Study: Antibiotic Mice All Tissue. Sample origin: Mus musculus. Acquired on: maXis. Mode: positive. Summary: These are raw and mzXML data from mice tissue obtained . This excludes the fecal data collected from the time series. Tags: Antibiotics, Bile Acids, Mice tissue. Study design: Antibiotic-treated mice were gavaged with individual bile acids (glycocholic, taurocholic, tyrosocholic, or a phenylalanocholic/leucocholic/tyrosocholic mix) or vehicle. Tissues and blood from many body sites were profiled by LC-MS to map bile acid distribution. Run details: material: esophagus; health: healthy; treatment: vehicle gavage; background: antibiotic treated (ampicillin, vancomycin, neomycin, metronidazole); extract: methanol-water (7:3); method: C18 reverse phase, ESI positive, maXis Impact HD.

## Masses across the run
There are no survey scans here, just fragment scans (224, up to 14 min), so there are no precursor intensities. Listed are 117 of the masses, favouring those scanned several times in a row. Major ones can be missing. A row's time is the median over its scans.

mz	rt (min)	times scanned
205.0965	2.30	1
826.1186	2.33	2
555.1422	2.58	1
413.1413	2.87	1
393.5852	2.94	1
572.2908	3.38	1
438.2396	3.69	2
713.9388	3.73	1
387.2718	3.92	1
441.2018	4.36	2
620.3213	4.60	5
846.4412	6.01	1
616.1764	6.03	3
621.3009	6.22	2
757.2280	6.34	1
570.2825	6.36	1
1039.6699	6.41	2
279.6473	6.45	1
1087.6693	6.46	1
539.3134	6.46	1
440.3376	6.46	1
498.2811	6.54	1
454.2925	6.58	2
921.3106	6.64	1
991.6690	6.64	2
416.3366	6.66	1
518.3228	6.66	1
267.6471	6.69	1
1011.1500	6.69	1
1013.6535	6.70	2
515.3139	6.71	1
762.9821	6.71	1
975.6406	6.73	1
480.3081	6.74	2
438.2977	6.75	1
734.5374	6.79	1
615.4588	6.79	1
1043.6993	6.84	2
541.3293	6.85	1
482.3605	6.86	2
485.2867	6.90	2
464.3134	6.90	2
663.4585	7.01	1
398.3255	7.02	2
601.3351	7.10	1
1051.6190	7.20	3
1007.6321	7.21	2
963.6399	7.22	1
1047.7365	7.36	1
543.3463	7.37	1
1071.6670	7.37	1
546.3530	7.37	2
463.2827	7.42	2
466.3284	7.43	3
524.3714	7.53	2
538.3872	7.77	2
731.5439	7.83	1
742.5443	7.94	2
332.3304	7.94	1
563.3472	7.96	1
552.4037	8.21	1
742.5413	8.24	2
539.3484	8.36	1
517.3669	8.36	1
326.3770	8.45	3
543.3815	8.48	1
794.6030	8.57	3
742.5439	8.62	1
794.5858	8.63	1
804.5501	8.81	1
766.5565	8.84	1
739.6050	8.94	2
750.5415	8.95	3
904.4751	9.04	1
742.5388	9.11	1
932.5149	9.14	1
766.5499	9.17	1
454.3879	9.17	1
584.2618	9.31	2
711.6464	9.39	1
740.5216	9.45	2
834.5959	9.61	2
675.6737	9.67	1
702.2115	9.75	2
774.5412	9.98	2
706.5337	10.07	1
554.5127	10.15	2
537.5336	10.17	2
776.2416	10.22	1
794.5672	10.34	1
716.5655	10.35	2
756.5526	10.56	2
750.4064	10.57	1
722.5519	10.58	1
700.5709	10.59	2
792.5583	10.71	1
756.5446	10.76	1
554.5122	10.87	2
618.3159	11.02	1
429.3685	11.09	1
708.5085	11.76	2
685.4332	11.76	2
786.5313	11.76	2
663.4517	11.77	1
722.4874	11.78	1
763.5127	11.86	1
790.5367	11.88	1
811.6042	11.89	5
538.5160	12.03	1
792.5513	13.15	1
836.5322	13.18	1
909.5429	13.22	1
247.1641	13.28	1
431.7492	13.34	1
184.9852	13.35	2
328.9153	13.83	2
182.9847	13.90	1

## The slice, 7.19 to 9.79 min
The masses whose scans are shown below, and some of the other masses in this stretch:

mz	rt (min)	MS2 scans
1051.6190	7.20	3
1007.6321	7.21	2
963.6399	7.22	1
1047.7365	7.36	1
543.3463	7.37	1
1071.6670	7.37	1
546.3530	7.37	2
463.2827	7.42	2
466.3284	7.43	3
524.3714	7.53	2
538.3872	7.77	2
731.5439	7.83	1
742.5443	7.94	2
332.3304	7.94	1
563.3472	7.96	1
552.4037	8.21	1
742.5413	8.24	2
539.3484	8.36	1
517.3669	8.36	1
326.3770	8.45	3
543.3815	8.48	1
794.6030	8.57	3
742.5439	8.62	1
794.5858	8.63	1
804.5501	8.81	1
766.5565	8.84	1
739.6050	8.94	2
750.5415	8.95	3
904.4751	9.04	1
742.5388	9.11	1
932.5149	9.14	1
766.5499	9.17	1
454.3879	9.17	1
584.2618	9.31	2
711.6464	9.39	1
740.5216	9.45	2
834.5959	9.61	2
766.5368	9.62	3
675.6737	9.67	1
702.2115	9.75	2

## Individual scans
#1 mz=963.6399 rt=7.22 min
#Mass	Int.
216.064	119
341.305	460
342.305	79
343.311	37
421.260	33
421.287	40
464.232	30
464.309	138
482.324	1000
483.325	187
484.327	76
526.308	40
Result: Ion formula probably C46H97N2O14P2+. (p = 0.85).
Assigned peaks: 464.309 C23H47NO6P+; 216.064 C12H10NO3+

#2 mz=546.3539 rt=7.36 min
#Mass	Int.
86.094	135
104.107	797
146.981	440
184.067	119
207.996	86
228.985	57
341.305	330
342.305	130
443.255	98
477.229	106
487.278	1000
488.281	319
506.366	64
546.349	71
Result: [M+Na]+ of C26H54NO7P. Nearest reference: LPC 18:0; the fit is partial. Branching and the place of the chain on the backbone are not determined.
Assigned peaks: 546.349 C26H54NNaO7P+ precursor; 487.278 C23H45NaO7P+; 341.305 C21H41O3+; 146.981 C2H5NaO4P+; 104.107 C5H14NO+

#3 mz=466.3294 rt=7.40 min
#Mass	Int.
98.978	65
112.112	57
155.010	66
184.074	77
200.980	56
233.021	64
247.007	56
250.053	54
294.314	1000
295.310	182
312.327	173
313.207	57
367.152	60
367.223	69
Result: Likely the lipid LPE O-18:1 (C23H48NO6P, [M+H]+). This scan alone may not settle the call. (p = 0.71).
Assigned peaks: 367.223 C17H36O6P+; 294.314 C20H40N+; 155.010 C3H8O5P+; 112.112 C7H14N+

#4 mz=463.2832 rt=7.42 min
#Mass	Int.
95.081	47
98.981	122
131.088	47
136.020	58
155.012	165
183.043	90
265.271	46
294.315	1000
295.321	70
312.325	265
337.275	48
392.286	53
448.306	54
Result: Ion formula probably C23H44O7P+. This scan alone may not settle the call.

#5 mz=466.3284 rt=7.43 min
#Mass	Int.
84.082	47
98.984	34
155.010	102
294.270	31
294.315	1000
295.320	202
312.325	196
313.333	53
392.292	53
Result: Ion C23H49NO6P+, likely [M+H]+ of C23H48NO6P; structure open. (p = 0.97).
Structure candidates for C23H48NO6P [M+H]+, most likely first: CCCCCCCCC=CCCCCCCCCNCCOP(=O)(O)OCC(O)CO (in silico): 0.09; not listed: 0.91
Assigned peaks: 392.292 C20H43NO4P+; 312.325 C20H42NO+; 294.315 C20H40N+; 155.010 C3H8O5P+

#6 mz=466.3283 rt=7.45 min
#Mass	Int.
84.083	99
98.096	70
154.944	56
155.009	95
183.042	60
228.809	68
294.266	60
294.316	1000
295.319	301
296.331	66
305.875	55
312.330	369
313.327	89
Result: Ion C23H49NO6P+, likely [M+H]+ of C23H48NO6P; structure open. This scan alone may not settle the call. (p = 0.75).
Assigned peaks: 296.331 C20H42N+; 294.316 C20H40N+; 98.096 C6H12N+

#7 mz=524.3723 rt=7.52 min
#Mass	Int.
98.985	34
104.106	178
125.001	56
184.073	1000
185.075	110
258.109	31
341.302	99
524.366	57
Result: Level 3: LPC 18:0 | C26H54NO7P | [M+H]+. Branching and the place of the chain on the backbone are not determined.
Assigned peaks: 524.366 C26H55NO7P+ precursor; 341.302 C21H41O3+; 104.106 C5H14NO+

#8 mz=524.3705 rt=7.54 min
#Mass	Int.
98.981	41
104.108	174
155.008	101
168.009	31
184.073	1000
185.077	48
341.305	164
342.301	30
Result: lysophosphatidylcholine; LPC 18:0; C26H54NO7P; [M+H]+. The spectrum gives chain length, not branching or attachment site.
Assigned peaks: 341.305 C21H41O3+

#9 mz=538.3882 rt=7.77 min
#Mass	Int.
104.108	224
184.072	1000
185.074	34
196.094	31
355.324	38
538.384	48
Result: Level 3: LPC 19:0 | C27H56NO7P | [M+H]+. The spectrum gives chain length, not branching or attachment site.

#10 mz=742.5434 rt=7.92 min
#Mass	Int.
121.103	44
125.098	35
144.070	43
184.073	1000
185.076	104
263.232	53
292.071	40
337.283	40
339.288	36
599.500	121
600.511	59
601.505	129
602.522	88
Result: Ion formula probably C41H77NO8P+.
Assigned peaks: 602.522 C35H73NO4P+; 600.511 C35H71NO4P+; 599.500 C39H67O4+

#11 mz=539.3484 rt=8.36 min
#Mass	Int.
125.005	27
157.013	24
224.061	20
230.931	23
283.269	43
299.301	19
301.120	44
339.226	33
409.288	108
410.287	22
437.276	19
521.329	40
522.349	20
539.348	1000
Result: Ion C27H52N2NaO5S+, likely [M+Na]+ of C27H52N2O5S; structure open. This ion alone may not settle the call. (p = 0.91).
Assigned peaks: 539.348 C27H52N2NaO5S+ precursor; 339.226 C18H31N2O4+; 301.120 C13H21N2O4S+; 157.013 C6H5O5+; 125.005 C6H5OS+

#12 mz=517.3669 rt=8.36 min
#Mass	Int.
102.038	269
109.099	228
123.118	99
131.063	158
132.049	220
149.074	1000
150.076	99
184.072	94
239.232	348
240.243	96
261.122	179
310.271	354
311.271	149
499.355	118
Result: Appears at about the same time as scan 11, and together they fit one molecule, C27H52N2O5S, as [M+Na]+ there and [M+H]+ here. The ion is then C27H53N2O5S+.
Structure candidates for C27H52N2O5S [M+H]+, most likely first: CCCCCCCCCCCCCCCC(=O)SCCNC(=O)CCNC(=O)C(O)C(C)(C)CO (in silico): 0.14; CC(C)CCCCCCCCCCCCC(=O)SCCNC(=O)CCNC(=O)C(O)C(C)(C)CO (in silico): 0.03; not listed: 0.83
Assigned peaks: 499.355 C27H51N2O4S+; 310.271 C19H36NO2+; 149.074 C5H13N2OS+; 131.063 C5H11N2S+

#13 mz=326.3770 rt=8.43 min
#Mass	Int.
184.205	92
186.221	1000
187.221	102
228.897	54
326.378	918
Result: Didecyl-dimethylammonium, CCCCCCCCCC[N+](C)(C)CCCCCCCCCC or a close isomer (C22H48N, [M]+). (p = 0.95). Class: Organonitrogen compounds.
Structure candidates for C22H48N [M]+, most likely first: Didecyl-dimethylammonium, CCCCCCCCCC[N+](C)(C)CCCCCCCCCC: 0.48; not listed: 0.52
Assigned peaks: 326.378 C22H48N+ precursor; 186.221 C12H28N+; 184.205 C12H26N+

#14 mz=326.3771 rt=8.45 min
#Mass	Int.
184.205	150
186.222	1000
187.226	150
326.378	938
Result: Didecyl-dimethylammonium, CCCCCCCCCC[N+](C)(C)CCCCCCCCCC or a close isomer (C22H48N, [M]+). (p = 0.95). Class: Organonitrogen compounds.
Structure candidates for C22H48N [M]+, most likely first: Didecyl-dimethylammonium, CCCCCCCCCC[N+](C)(C)CCCCCCCCCC: 0.48; not listed: 0.52
Assigned peaks: 326.378 C22H48N+ precursor; 186.222 C12H28N+; 184.205 C12H26N+

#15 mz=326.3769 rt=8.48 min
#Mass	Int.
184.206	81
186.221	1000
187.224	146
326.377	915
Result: Didecyl-dimethylammonium, CCCCCCCCCC[N+](C)(C)CCCCCCCCCC or a close isomer (C22H48N, [M]+). (p = 0.95). Class: Organonitrogen compounds.
Structure candidates for C22H48N [M]+, most likely first: Didecyl-dimethylammonium, CCCCCCCCCC[N+](C)(C)CCCCCCCCCC: 0.48; not listed: 0.52
Assigned peaks: 326.377 C22H48N+ precursor; 186.221 C12H28N+; 184.206 C12H26N+

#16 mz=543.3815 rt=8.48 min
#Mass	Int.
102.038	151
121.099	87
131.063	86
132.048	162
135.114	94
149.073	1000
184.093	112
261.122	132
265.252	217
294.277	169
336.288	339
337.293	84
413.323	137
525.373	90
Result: Ion C29H55N2O5S+, likely [M+H]+ of C29H54N2O5S; structure open. (p = 0.94).
Structure candidates for C29H54N2O5S [M+H]+, most likely first: CCCCCCCCC=CCCCCCCCC(=O)SCCNC(=O)CCNC(=O)C(O)C(C)(C)CO (in silico): 0.16; CCCCCCCCC=CCCCCCCCC(=O)NCCSC(=O)CCNC(=O)C(O)C(C)(C)CO: 0.05; not listed: 0.79
Assigned peaks: 525.373 C29H53N2O4S+; 336.288 C21H38NO2+; 294.277 C19H36NO+; 265.252 C18H33O+; 261.122 C14H17N2O3+; 149.073 C5H13N2OS+; 132.048 C5H10NOS+; 131.063 C5H11N2S+; 102.038 C4H8NS+

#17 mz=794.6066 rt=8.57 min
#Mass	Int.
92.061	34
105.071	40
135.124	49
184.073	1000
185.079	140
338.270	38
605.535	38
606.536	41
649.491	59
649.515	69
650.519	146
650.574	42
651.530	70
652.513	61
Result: Level 3: PC O-38:5 | C46H84NO7P | [M+H]+. Only the total of carbons and double bonds is known.
Assigned peaks: 649.491 C39H70O5P+

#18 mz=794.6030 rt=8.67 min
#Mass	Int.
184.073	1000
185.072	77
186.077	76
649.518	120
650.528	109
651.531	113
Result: [M+H]+ of PC O-38:5, C46H84NO7P (rule-based lipid annotation). Sum composition; the individual chains are not resolved.
Assigned peaks: 650.528 C39H73NO4P+

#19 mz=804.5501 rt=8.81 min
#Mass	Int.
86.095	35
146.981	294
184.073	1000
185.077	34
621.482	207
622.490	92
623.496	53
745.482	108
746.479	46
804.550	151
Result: [M+H]+ of PC 38:7, C46H78NO8P. (p = 0.94).
Assigned peaks: 804.550 C46H79NO8P+ precursor; 745.482 C43H70O8P+

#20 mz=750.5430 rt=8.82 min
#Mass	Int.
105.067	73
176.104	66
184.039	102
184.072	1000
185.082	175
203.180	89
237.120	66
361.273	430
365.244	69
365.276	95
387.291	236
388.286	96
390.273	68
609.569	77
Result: Ion formula probably C43H77NO7P+. (p = 0.73). Class: Glycerophospholipids.
Assigned peaks: 365.244 C18H38O5P+; 361.273 C23H37O3+; 185.082 C12H11NO+•; 184.039 C11H6NO2+

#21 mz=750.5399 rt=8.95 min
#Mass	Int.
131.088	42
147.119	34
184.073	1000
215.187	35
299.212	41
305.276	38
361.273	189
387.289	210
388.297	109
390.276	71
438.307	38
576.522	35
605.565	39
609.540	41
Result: Ion formula C43H77NO7P+; adduct and structure open. (p = 0.97).
Assigned peaks: 387.289 C25H39O3+; 361.273 C23H37O3+

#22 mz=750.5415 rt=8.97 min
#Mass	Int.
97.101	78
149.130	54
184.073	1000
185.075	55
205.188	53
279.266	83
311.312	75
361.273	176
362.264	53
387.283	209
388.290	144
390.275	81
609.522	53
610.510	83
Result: Ion formula C43H77NO7P+; adduct and structure open. (p = 0.97). Class: Glycerophospholipids.
Assigned peaks: 609.522 C41H69O3+; 390.275 C20H41NO4P+; 361.273 C23H37O3+; 279.266 C19H35O+; 97.101 C7H13+

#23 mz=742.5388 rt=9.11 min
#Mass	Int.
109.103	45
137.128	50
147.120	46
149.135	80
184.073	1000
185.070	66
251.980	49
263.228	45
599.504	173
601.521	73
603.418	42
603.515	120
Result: Ion formula C41H77NO8P+; adduct and structure open. (p = 0.98). Class: Glycerophospholipids.
Assigned peaks: 599.504 C39H67O4+

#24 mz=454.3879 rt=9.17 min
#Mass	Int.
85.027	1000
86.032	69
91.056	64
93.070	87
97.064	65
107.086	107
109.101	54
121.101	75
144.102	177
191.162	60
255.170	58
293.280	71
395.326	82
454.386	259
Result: Ion formula C27H52NO4+; adduct and structure open. (p = 1.00). Class: Fatty Acyls.
Assigned peaks: 454.386 C27H52NO4+ precursor; 144.102 C7H14NO2+; 121.101 C9H13+; 109.101 C8H13+; 107.086 C8H11+; 97.064 C6H9O+; 93.070 C7H9+; 85.027 C4H5O2+

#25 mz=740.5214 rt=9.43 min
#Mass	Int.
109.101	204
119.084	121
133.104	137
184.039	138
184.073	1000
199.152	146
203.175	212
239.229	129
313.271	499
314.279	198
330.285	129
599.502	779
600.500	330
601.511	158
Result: Ion formula C41H75NO8P+; adduct and structure open. (p = 1.00).
Assigned peaks: 599.502 C39H67O4+; 313.271 C19H37O3+; 184.039 C11H6NO2+; 109.101 C8H13+

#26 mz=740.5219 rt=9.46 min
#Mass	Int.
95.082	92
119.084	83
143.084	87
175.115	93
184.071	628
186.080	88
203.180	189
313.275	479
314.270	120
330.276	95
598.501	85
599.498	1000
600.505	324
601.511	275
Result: Ion formula C41H75NO8P+; adduct and structure open. (p = 1.00). Class: Glycerophospholipids.
Assigned peaks: 599.498 C39H67O4+; 330.276 C22H36NO+; 314.270 C18H36NO3+; 313.275 C22H35N+•; 143.084 C11H11+

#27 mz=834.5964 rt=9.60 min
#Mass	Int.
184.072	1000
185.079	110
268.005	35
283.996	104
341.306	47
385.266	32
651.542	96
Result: [M+H]+ of PC 40:6, C48H84NO8P (rule-based lipid annotation). Sum composition; the individual chains are not resolved.
Assigned peaks: 651.542 C40H76O4P+; 283.996 C10H7NO7P+

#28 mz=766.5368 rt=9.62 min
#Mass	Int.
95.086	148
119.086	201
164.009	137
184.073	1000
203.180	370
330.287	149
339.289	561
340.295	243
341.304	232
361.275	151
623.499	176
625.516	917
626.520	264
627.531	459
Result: Ion formula C43H77NO8P+; adduct and structure open. (p = 0.96).
Assigned peaks: 627.531 C41H71O4+; 625.516 C41H69O4+; 341.304 C21H41O3+; 339.289 C21H39O3+; 95.086 C7H11+

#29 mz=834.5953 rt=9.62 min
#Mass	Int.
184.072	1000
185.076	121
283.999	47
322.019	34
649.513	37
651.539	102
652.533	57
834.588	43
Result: Fragments are those of a phosphatidylcholine. Mass fits PC 40:6, C48H84NO8P, as [M+H]+.

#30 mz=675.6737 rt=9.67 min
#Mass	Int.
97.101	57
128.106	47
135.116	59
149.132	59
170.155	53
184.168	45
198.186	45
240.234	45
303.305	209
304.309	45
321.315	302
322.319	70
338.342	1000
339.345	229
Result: Ion formula C44H87N2O2+; adduct and structure open. (p = 1.00).
Assigned peaks: 338.342 C22H44NO+; 321.315 C22H41O+; 303.305 C22H39+; 184.168 C11H22NO+; 149.132 C11H17+; 135.116 C10H15+; 128.106 C7H14NO+; 97.101 C7H13+

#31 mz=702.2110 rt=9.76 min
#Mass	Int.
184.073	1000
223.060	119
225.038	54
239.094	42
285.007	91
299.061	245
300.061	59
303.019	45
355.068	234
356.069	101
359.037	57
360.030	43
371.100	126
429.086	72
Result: Likely siloxane background ion. (p = 0.95)

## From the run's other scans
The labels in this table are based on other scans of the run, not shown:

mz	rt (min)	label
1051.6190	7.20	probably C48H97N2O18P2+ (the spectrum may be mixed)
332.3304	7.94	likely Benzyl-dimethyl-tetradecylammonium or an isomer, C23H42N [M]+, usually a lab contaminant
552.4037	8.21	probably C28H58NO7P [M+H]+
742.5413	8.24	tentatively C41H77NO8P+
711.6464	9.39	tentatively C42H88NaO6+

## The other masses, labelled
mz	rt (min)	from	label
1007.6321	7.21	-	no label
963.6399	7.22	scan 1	tentatively C46H97N2O14P2+
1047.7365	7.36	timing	probably [2M+H]+ of the molecule that gives 546.3530 (tentatively LPC 18:0 or an isomer)
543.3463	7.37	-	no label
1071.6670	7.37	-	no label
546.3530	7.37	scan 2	tentatively LPC 18:0 or an isomer, C26H54NO7P [M+Na]+
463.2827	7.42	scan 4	tentatively C23H44O7P+
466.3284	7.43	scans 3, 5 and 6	likely LPE O-18:1, C23H48NO6P [M+H]+
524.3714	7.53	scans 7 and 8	LPC 18:0, C26H54NO7P [M+H]+
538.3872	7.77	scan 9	LPC 19:0, C27H56NO7P [M+H]+
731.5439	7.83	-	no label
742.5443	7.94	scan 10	tentatively C41H77NO8P+
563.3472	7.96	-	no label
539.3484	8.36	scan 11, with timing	probably [M+Na]+ of the molecule that gives 517.3669 (C27H52N2O5S)
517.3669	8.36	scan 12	probably C27H52N2O5S [M+H]+
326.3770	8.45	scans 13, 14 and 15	Didecyl-dimethylammonium or an isomer, C22H48N [M]+, usually a lab contaminant
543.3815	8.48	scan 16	probably C29H54N2O5S [M+H]+
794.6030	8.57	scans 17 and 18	PC O-38:5, C46H84NO7P [M+H]+
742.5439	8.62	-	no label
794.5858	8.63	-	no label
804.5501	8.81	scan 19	PC 38:7, C46H78NO8P [M+H]+
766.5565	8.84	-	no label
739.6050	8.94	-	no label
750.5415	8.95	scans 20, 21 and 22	tentatively C43H77NO7P+
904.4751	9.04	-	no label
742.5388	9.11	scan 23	C41H77NO8P+
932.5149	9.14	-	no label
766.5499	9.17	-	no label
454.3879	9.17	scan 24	C27H52NO4+
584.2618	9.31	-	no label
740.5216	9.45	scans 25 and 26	C41H75NO8P+
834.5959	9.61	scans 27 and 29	PC 40:6, C48H84NO8P [M+H]+
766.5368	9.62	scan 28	C43H77NO8P+
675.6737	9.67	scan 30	C44H87N2O2+
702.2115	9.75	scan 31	probably a siloxane background ion

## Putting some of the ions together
- At 7.37 min, 2 masses probably come from one molecule, tentatively LPC 18:0 or an isomer (C26H54NO7P): 546.3530 [M+Na]+ and 1047.7365 [2M+H]+.
- At 8.36 min, 2 masses probably come from one molecule, C27H52N2O5S: 517.3669 [M+H]+ and 539.3484 [M+Na]+.